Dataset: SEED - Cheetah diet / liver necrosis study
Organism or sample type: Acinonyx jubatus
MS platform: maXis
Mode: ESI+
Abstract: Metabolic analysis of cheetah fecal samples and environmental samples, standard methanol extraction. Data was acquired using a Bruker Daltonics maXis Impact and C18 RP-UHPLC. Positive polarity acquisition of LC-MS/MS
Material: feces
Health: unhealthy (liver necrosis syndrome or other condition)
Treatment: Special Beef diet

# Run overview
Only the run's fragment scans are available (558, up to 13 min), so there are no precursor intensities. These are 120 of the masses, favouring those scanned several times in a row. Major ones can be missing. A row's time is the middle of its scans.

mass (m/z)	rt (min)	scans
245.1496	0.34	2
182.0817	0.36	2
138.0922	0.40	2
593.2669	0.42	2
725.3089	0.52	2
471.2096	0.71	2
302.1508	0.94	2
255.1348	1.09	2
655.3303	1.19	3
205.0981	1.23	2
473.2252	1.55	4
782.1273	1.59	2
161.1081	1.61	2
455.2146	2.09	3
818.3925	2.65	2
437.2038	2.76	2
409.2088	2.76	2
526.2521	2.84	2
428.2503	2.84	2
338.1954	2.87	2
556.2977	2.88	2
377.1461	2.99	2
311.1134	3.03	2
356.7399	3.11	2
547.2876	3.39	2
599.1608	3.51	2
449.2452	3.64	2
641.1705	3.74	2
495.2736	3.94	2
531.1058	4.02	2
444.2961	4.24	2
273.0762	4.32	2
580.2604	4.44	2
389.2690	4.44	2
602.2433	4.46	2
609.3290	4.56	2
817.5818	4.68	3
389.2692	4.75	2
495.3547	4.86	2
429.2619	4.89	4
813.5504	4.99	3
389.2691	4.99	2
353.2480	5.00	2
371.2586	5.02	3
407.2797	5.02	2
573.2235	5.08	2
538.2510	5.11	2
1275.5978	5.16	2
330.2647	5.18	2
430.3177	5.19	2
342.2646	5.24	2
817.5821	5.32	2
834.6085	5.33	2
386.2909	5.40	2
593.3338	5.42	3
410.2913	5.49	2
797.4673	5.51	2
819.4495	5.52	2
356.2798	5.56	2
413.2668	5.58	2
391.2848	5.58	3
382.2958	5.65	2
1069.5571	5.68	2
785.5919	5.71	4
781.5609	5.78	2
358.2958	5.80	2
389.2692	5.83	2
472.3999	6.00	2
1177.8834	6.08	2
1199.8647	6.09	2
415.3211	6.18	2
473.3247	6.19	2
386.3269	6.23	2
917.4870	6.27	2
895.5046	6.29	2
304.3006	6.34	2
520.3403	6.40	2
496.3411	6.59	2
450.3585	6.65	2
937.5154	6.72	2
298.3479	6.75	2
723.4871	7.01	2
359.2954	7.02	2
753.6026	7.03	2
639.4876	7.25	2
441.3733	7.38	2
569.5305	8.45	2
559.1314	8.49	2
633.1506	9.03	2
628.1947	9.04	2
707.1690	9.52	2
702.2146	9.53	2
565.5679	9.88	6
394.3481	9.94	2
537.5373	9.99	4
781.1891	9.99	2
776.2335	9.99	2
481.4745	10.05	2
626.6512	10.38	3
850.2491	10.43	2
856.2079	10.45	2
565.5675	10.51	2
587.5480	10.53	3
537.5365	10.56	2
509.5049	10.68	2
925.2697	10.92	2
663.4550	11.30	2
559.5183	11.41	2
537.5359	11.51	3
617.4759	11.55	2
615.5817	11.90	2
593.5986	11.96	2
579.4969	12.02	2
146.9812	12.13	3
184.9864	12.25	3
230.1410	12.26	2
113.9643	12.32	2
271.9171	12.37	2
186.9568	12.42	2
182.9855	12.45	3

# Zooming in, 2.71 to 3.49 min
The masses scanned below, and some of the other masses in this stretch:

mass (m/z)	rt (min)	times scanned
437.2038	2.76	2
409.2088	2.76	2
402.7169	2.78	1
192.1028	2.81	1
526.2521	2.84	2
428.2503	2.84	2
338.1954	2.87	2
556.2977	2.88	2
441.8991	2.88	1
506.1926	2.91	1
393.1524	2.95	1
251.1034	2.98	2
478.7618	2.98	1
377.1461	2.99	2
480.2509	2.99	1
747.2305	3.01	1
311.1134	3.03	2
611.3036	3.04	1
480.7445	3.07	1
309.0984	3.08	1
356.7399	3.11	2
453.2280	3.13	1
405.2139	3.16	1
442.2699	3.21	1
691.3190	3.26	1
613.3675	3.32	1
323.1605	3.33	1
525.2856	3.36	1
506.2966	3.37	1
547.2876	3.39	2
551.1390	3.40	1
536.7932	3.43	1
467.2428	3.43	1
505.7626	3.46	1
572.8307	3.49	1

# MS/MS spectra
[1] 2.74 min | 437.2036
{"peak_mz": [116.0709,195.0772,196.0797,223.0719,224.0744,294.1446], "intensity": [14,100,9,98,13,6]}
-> Ion formula probably C20H29N4O7+. Estimated probability 0.58.
Peaks:
  116.0709: C5H10NO2+
  195.0772: C9H11N2O3+
  223.0719: C10H11N2O4+
  294.1446: C14H20N3O4+ (C6H9NO3 lost)

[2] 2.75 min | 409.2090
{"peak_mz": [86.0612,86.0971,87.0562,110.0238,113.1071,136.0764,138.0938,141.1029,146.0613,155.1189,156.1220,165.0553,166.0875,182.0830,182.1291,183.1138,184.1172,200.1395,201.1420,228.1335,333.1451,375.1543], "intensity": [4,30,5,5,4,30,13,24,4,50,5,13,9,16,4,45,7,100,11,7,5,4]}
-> Tentatively Asn-Leu-Tyr, CC(C)CC(NC(=O)C(N)CC(N)=O)C(=O)NC(Cc1ccc(O)cc1)C(=O)O or a related isomer (C19H28N4O6, [M+H]+). Estimated probability 0.52.
Peaks:
  86.0612: C4H8NO+
  86.0971: C5H12N+
  87.0562: C3H7N2O+
  110.0238: C5H4NO2+
  113.1071: C6H13N2+
  136.0764: C8H10NO+
  141.1029: C7H13N2O+
  146.0613: C9H8NO+
  155.1189: C8H15N2O+
  165.0553: C9H9O3+
  166.0875: C9H12NO2+
  182.1291: C9H16N3O+
  183.1138: C9H15N2O2+
  200.1395: C9H18N3O2+
  333.1451: C17H21N2O5+ (C2H8N2O lost)
Structure candidates for C19H28N4O6 [M+H]+, most likely first:
  Asn-Leu-Tyr, CC(C)CC(NC(=O)C(N)CC(N)=O)C(=O)NC(Cc1ccc(O)cc1)C(=O)O (0.42)
  Asn-Ile-Tyr, CCC(C)C(NC(=O)C(N)CC(N)=O)C(=O)NC(Cc1ccc(O)cc1)C(=O)O (0.10)
  none of these (0.48)

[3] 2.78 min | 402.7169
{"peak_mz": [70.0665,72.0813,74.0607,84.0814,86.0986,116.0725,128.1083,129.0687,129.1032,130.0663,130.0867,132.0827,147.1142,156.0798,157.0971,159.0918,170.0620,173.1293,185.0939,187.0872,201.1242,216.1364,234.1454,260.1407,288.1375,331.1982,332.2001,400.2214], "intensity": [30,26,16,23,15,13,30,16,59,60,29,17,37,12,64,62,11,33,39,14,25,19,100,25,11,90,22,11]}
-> Fragments with one fitting formula: 159.0918 C10H11N2+, 130.0663 C9H8N+, 129.1032 C6H13N2O+, 128.1083 C7H14NO+, 84.0814 C5H10N+, 74.0607 C3H8NO+, 72.0813 C4H10N+. Possible markers: 159.0918 (tryptophan immonium), 130.0663 (indole methylene), 84.0814 (lysine or pipecolate immonium). No formula scored well. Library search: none.

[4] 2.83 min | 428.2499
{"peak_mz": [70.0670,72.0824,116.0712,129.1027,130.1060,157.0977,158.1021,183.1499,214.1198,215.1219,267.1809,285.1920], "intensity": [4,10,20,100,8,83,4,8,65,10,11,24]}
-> Tentatively CC(C)C(NC(=O)CN)C(=O)NCC(=O)NC(C(=O)N1CCCC1C(=O)O)C(C)C or a related isomer (C19H33N5O6, [M+H]+). Estimated probability 0.61.
Peaks:
  116.0712: C5H10NO2+
  129.1027: C6H13N2O+
  157.0977: C7H13N2O2+
  183.1499: C10H19N2O+
  214.1198: C9H16N3O3+
  267.1809: C12H27O6+ (C7H7N5 lost)
  285.1920: C13H25N4O3+ (C6H9NO3 lost)

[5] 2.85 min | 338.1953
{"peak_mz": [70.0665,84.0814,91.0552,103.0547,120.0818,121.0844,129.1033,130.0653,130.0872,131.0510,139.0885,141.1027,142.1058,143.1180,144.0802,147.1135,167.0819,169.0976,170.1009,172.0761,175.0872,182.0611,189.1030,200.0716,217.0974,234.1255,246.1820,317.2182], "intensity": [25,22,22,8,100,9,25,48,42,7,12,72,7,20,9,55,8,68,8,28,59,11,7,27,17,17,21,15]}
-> Fragments with one fitting formula: 147.1135 C6H15N2O2+, 130.0872 C6H12NO2+, 130.0653 C9H8N+, 129.1033 C6H13N2O+, 120.0818 C8H10N+, 103.0547 C8H7+, 91.0552 C7H7+, 84.0814 C5H10N+. Possible markers: 130.0653 (indole methylene), 120.0818 (phenylalanine immonium), 91.0552 (benzyl or tropylium). No formula scored well. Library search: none.

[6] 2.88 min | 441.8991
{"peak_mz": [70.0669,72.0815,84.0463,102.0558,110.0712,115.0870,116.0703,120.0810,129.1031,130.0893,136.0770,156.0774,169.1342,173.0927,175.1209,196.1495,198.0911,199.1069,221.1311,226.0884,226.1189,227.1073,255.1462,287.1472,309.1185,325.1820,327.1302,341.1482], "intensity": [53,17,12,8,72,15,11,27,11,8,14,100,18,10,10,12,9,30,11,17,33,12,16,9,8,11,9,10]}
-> Fragments with one fitting formula: 173.0927 C7H13N2O3+, 136.0770 C8H10NO+, 129.1031 C6H13N2O+, 120.0810 C8H10N+, 116.0703 C5H10NO2+, 115.0870 C5H11N2O+, 110.0712 C5H8N3+, 102.0558 C4H8NO2+, 72.0815 C4H10N+. Possible markers: 120.0810 (phenylalanine immonium), 110.0712 (histidine immonium). No formula scored well. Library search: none.

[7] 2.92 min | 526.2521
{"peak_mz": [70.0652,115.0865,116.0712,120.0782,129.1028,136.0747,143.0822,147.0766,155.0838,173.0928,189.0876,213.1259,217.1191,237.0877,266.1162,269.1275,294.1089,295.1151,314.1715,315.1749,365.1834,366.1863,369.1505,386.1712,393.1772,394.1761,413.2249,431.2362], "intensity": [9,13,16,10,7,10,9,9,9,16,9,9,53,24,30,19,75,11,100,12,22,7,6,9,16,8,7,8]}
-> Fragments with one fitting formula: 173.0928 C7H13N2O3+, 147.0766 C5H11N2O3+, 143.0822 C6H11N2O2+, 129.1028 C6H13N2O+, 116.0712 C5H10NO2+, 115.0865 C5H11N2O+, 70.0652 C4H8N+. Ranked ion formulas (unconfirmed): C23H36N5O9+ 0.11. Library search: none.

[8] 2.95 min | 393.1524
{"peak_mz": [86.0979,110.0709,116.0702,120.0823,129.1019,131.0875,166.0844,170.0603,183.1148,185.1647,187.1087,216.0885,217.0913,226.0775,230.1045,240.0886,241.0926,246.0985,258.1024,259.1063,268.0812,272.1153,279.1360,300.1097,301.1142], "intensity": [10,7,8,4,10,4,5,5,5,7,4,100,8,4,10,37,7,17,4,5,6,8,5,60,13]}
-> [M+H]+ of C16H20N6O6; best candidate, uncertain: COC(=O)NC(C(=O)OC)C(O)Cc1c(C)nc2n(C)c3nc[nH]c3c(=O)n12. Estimated probability 0.62.
Peaks:
  110.0709: C5H8N3+
  116.0702: C5H10NO2+
  129.1019: C6H13N2O+
  170.0603: C11H8NO+
  187.1087: C8H15N2O3+
  300.1097: C14H14N5O3+ (C2H7NO3 lost)
Structure candidates for C16H20N6O6 [M+H]+, most likely first:
  COC(=O)NC(C(=O)OC)C(O)Cc1c(C)nc2n(C)c3nc[nH]c3c(=O)n12 (0.62)
  COC(=O)NC(CC(O)c1c(C)nc2n(C)c3nc[nH]c3c(=O)n12)C(=O)OC (in silico) (0.03)
  none of these (0.35)

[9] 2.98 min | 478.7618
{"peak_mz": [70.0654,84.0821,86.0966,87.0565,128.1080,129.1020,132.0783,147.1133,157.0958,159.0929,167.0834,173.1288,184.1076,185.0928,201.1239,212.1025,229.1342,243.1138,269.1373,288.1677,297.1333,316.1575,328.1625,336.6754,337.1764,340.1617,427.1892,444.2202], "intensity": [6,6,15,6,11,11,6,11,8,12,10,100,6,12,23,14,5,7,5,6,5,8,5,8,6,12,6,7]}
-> Fragments with one fitting formula: 147.1133 C6H15N2O2+, 128.1080 C7H14NO+, 87.0565 C3H7N2O+, 86.0966 C5H12N+, 70.0654 C4H8N+. No formula scored well. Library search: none.

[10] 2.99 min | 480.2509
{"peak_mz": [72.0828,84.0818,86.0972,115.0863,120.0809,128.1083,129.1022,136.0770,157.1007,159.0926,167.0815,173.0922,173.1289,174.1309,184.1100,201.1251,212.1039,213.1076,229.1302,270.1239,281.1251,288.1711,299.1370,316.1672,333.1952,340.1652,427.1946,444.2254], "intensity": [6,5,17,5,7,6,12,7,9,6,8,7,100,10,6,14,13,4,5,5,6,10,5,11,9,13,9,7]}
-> Fragments with one fitting formula: 173.0922 C7H13N2O3+, 159.0926 C10H11N2+, 136.0770 C8H10NO+, 128.1083 C7H14NO+, 120.0809 C8H10N+, 115.0863 C5H11N2O+, 86.0972 C5H12N+. Possible markers: 86.0972 (leucine or isoleucine immonium). No formula scored well. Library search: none.

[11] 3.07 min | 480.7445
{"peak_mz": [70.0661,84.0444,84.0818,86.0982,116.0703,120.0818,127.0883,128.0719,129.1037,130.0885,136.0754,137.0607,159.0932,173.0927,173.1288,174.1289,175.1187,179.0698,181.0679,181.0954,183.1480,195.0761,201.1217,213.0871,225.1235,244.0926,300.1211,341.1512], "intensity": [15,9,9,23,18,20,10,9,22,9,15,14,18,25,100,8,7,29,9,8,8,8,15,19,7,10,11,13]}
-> Fragments with one fitting formula: 174.1289 C12H16N+, 173.0927 C7H13N2O3+, 128.0719 C6H10NO2+, 120.0818 C8H10N+, 116.0703 C5H10NO2+, 84.0818 C5H10N+, 84.0444 C4H6NO+, 70.0661 C4H8N+. Possible markers: 120.0818 (phenylalanine immonium). No formula scored well. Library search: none.

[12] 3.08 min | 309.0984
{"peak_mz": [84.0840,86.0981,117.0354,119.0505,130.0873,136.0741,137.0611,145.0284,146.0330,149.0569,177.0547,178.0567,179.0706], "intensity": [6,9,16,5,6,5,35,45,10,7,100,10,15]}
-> C15H17O7+; most likely C15H16O7 as [M+H]+. No structure assigned. Estimated probability 0.86.
Peaks:
  119.0505: C8H7O+ (C7H10O6 lost)
  137.0611: C8H9O2+ (C7H8O5 lost)
  145.0284: C9H5O2+ (C6H12O5 lost)
  177.0547: C10H9O3+ (C5H8O4 lost)
  179.0706: C10H11O3+ (C5H6O4 lost)

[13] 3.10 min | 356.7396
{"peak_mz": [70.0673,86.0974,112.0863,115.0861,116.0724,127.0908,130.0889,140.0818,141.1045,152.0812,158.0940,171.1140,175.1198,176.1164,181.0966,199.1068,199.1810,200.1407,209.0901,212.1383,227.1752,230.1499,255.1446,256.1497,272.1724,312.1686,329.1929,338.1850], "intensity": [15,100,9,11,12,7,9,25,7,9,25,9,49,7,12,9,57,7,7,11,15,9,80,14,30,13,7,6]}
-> Fragments with one fitting formula: 140.0818 C6H10N3O+, 86.0974 C5H12N+. Possible markers: 86.0974 (leucine or isoleucine immonium). No formula scored well. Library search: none.

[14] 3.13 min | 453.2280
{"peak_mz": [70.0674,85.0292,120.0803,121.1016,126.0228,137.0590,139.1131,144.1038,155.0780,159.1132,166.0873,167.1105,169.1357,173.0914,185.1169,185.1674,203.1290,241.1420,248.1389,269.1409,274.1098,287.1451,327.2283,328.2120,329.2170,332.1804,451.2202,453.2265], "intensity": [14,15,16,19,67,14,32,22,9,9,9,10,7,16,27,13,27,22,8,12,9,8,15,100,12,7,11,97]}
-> C19H37N2O8S+; most likely C19H36N2O8S as [M+H]+. No structure assigned. Estimated probability 0.85.
Peaks:
  85.0292: C4H5O2+
  120.0803: C8H10N+
  121.1016: C9H13+
  126.0228: C2H8NO3S+
  139.1131: C9H15O+
  159.1132: C7H15N2O2+
  166.0873: C9H12NO2+
  185.1169: C10H17O3+
  203.1290: C10H19O4+
  269.1409: C14H21O5+
  327.2283: C17H31N2O4+ (C2H6O4S lost)
  328.2120: C17H30NO5+ (C2H7NO3S lost)
Structure candidates for C19H36N2O8S [M+H]+, most likely first:
  C[N+](C)(C)CC(CC(=O)[O-])OC(=O)CCCCCCCCC(=O)NCCS(=O)(=O)O (in silico) (0.21)
  none of these (0.79)

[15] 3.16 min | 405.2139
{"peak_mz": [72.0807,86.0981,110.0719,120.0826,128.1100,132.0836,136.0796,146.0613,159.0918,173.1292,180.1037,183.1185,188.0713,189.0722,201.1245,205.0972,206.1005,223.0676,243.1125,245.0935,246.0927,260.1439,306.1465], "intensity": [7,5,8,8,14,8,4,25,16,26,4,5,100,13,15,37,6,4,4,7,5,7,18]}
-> Likely CC(C)C(N)C(=O)NC(C(=O)NC(Cc1c[nH]c2ccccc12)C(=O)O)C(C)O or a close isomer (C20H28N4O5, [M+H]+). Estimated probability 0.72.
Peaks:
  72.0807: C4H10N+
  110.0719: C5H8N3+
  146.0613: C9H8NO+
  159.0918: C10H11N2+
  173.1292: C8H17N2O2+
  180.1037: C10H14NO2+
  183.1185: C14H15+
  188.0713: C11H10NO2+
  201.1245: C9H17N2O3+
  205.0972: C11H13N2O2+
  243.1125: C14H15N2O2+ (C6H14N2O3 lost)
  245.0935: C13H13N2O3+ (C7H16N2O2 lost)
  246.0927: C17H12NO+
  260.1439: C19H18N+
  306.1465: C15H20N3O4+ (C5H9NO lost)

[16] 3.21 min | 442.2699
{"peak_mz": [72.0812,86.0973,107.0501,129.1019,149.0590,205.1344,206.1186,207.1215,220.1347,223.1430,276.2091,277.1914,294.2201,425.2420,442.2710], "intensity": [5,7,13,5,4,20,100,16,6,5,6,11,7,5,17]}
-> C25H36N3O4+; most likely C25H35N3O4 as [M+H]+. No structure assigned. Estimated probability 0.85.
Peaks:
  72.0812: C4H10N+
  86.0973: C5H12N+
  107.0501: C7H7O+
  129.1019: C6H13N2O+
  205.1344: C12H17N2O+
  206.1186: C12H16NO2+
  220.1347: C13H18NO2+
  276.2091: C16H26N3O+ (C9H10O3 lost)
  277.1914: C16H25N2O2+ (C9H11NO2 lost)
  442.2710: C25H36N3O4+ (precursor)
Structure candidates for C25H35N3O4 [M+H]+, most likely first:
  NCCCCN(CCCNC(=O)CCc1ccc(O)cc1)C(=O)CCc1ccc(O)cc1 (in silico) (0.11)
  O=C(CCc1ccc(O)cc1)NCCCCNCCCNC(=O)CCc1ccc(O)cc1 (in silico) (0.05)
  none of these (0.84)

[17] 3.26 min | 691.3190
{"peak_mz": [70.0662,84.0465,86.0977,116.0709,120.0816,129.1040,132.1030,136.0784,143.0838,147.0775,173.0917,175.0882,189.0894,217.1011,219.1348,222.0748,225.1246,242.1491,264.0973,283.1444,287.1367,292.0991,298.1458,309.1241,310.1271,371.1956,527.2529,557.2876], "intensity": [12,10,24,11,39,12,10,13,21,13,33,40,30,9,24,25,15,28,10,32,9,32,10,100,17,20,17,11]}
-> Ion formula probably C33H47N4O12+. A better scan would help confirm this. Estimated probability 0.69.
Peaks:
  70.0662: C4H8N+
  86.0977: C5H12N+
  116.0709: C5H10NO2+
  120.0816: C8H10N+
  132.1030: C6H14NO2+
  147.0775: C5H11N2O3+
  175.0882: C10H11N2O+
  189.0894: C10H11N3O+•
  217.1011: C17H13+
  219.1348: C9H19N2O4+
  225.1246: C11H17N2O3+
  283.1444: C17H19N2O2+
  287.1367: C11H19N4O5+
  298.1458: C18H20NO3+
  309.1241: C18H17N2O3+
  557.2876: C30H41N2O8+ (C3H6N2O4 lost)

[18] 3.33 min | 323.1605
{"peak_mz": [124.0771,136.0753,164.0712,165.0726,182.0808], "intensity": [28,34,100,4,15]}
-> Ion formula probably C16H23N2O5+. Estimated probability 0.51.
Peaks:
  124.0771: C7H10NO+ (C9H13NO4 lost)
  136.0753: C8H10NO+ (C8H13NO4 lost)
  164.0712: C9H10NO2+ (C7H13NO3 lost)

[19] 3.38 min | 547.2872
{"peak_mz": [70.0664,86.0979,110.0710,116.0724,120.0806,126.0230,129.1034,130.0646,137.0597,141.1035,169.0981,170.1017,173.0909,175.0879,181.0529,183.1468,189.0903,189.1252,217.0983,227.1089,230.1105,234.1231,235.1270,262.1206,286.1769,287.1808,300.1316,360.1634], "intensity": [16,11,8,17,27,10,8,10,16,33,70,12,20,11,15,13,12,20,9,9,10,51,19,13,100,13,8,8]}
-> C26H39N6O7+; most likely C26H38N6O7 as [M+H]+. No structure assigned. Estimated probability 0.89.
Peaks:
  110.0710: C5H8N3+
  120.0806: C8H10N+
  129.1034: C6H13N2O+
  137.0597: C8H9O2+
  141.1035: C7H13N2O+
  169.0981: C8H13N2O2+
  175.0879: C10H11N2O+
  181.0529: C12H7NO+•
  189.0903: C10H11N3O+•
  189.1252: C8H17N2O3+
  217.0983: C12H13N2O2+
  262.1206: C13H16N3O3+
  286.1769: C13H24N3O4+
  300.1316: C11H18N5O5+
Structure candidates for C26H38N6O7 [M+H]+, most likely first:
  CC(NC(=O)C1CCCN1C(=O)C(Cc1ccccc1)NC(=O)C(N)CC(N)=O)C(=O)NC(C(=O)O)C(C)C (in silico) (0.17)
  none of these (0.83)

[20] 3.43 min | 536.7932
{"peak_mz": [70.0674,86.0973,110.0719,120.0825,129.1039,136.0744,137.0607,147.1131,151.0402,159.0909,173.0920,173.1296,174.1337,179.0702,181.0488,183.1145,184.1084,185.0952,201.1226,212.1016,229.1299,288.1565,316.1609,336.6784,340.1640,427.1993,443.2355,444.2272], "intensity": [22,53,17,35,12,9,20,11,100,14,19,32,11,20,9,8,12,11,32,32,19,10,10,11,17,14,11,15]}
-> Fragments with one fitting formula: 173.0920 C7H13N2O3+, 147.1131 C6H15N2O2+, 86.0973 C5H12N+. Possible markers: 86.0973 (leucine or isoleucine immonium). No formula scored well. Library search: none.

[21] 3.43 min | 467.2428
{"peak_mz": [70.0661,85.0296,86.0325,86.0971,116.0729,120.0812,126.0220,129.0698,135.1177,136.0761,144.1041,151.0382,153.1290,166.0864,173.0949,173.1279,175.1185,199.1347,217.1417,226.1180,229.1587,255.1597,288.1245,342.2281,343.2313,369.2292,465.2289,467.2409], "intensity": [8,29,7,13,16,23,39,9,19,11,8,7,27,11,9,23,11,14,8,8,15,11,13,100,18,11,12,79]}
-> C20H39N2O8S+; most likely C20H38N2O8S as [M+H]+. No structure assigned. Estimated probability 0.88.
Peaks:
  70.0661: C4H8N+
  85.0296: C4H5O2+
  86.0971: C5H12N+
  120.0812: C8H10N+
  126.0220: C2H8NO3S+
  129.0698: C10H9+
  135.1177: C10H15+
  136.0761: C8H10NO+
  153.1290: C10H17O+
  166.0864: C9H12NO2+
  199.1347: C11H19O3+
  229.1587: C16H21O+
  255.1597: C14H23O4+
  342.2281: C18H32NO5+ (C2H7NO3S lost)
  369.2292: C20H33O6+
  467.2409: C20H39N2O8S+ (precursor)
Structure candidates for C20H38N2O8S [M+H]+, most likely first:
  C[N+](C)(C)CC(CC(=O)[O-])OC(=O)CCCCCCCCCC(=O)NCCS(=O)(=O)O (in silico) (0.23)
  none of these (0.77)

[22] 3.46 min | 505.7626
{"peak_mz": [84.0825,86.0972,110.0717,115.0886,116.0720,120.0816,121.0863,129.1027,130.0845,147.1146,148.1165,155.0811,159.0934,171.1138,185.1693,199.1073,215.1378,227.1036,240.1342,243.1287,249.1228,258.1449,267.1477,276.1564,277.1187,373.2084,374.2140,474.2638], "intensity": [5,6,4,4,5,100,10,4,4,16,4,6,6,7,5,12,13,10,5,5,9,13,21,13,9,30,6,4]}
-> Fragments with one fitting formula: 120.0816 C8H10N+, 86.0972 C5H12N+. Possible markers: 120.0816 (phenylalanine immonium). No formula scored well. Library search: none.

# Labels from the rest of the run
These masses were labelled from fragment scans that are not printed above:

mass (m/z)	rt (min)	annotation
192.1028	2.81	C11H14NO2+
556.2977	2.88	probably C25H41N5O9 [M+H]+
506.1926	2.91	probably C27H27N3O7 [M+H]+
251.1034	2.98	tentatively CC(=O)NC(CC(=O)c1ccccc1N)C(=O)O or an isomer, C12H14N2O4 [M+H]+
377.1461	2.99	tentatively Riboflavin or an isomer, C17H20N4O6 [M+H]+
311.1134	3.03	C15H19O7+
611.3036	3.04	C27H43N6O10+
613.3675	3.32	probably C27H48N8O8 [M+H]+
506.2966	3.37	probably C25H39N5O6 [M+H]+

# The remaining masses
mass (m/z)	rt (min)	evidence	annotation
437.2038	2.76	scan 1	tentatively C20H29N4O7+
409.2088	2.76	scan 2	tentatively Asn-Leu-Tyr or an isomer, C19H28N4O6 [M+H]+
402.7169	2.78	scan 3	unknown
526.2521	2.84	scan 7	unknown
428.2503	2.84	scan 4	tentatively CC(C)C(NC(=O)CN)C(=O)NCC(=O)NC(C(=O)N1CCCC1C(=O)O)C(C)C or an isomer, C19H33N5O6 [M+H]+
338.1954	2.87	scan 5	unknown
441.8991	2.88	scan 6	unknown
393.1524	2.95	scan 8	tentatively COC(=O)NC(C(=O)OC)C(O)Cc1c(C)nc2n(C)c3nc[nH]c3c(=O)n12, C16H20N6O6 [M+H]+
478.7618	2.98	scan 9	unknown
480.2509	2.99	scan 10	unknown
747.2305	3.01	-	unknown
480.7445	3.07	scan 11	unknown
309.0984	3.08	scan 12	probably C15H16O7 [M+H]+
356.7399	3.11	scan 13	unknown
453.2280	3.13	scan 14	probably C19H36N2O8S [M+H]+
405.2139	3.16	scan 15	likely CC(C)C(N)C(=O)NC(C(=O)NC(Cc1c[nH]c2ccccc12)C(=O)O)C(C)O or an isomer, C20H28N4O5 [M+H]+
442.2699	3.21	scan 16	probably C25H35N3O4 [M+H]+
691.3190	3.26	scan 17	tentatively C33H47N4O12+
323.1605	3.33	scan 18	tentatively C16H23N2O5+
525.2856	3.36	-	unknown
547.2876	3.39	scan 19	probably C26H38N6O7 [M+H]+
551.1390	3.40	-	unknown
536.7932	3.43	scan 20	unknown
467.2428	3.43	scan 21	probably C20H38N2O8S [M+H]+
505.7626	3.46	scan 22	unknown
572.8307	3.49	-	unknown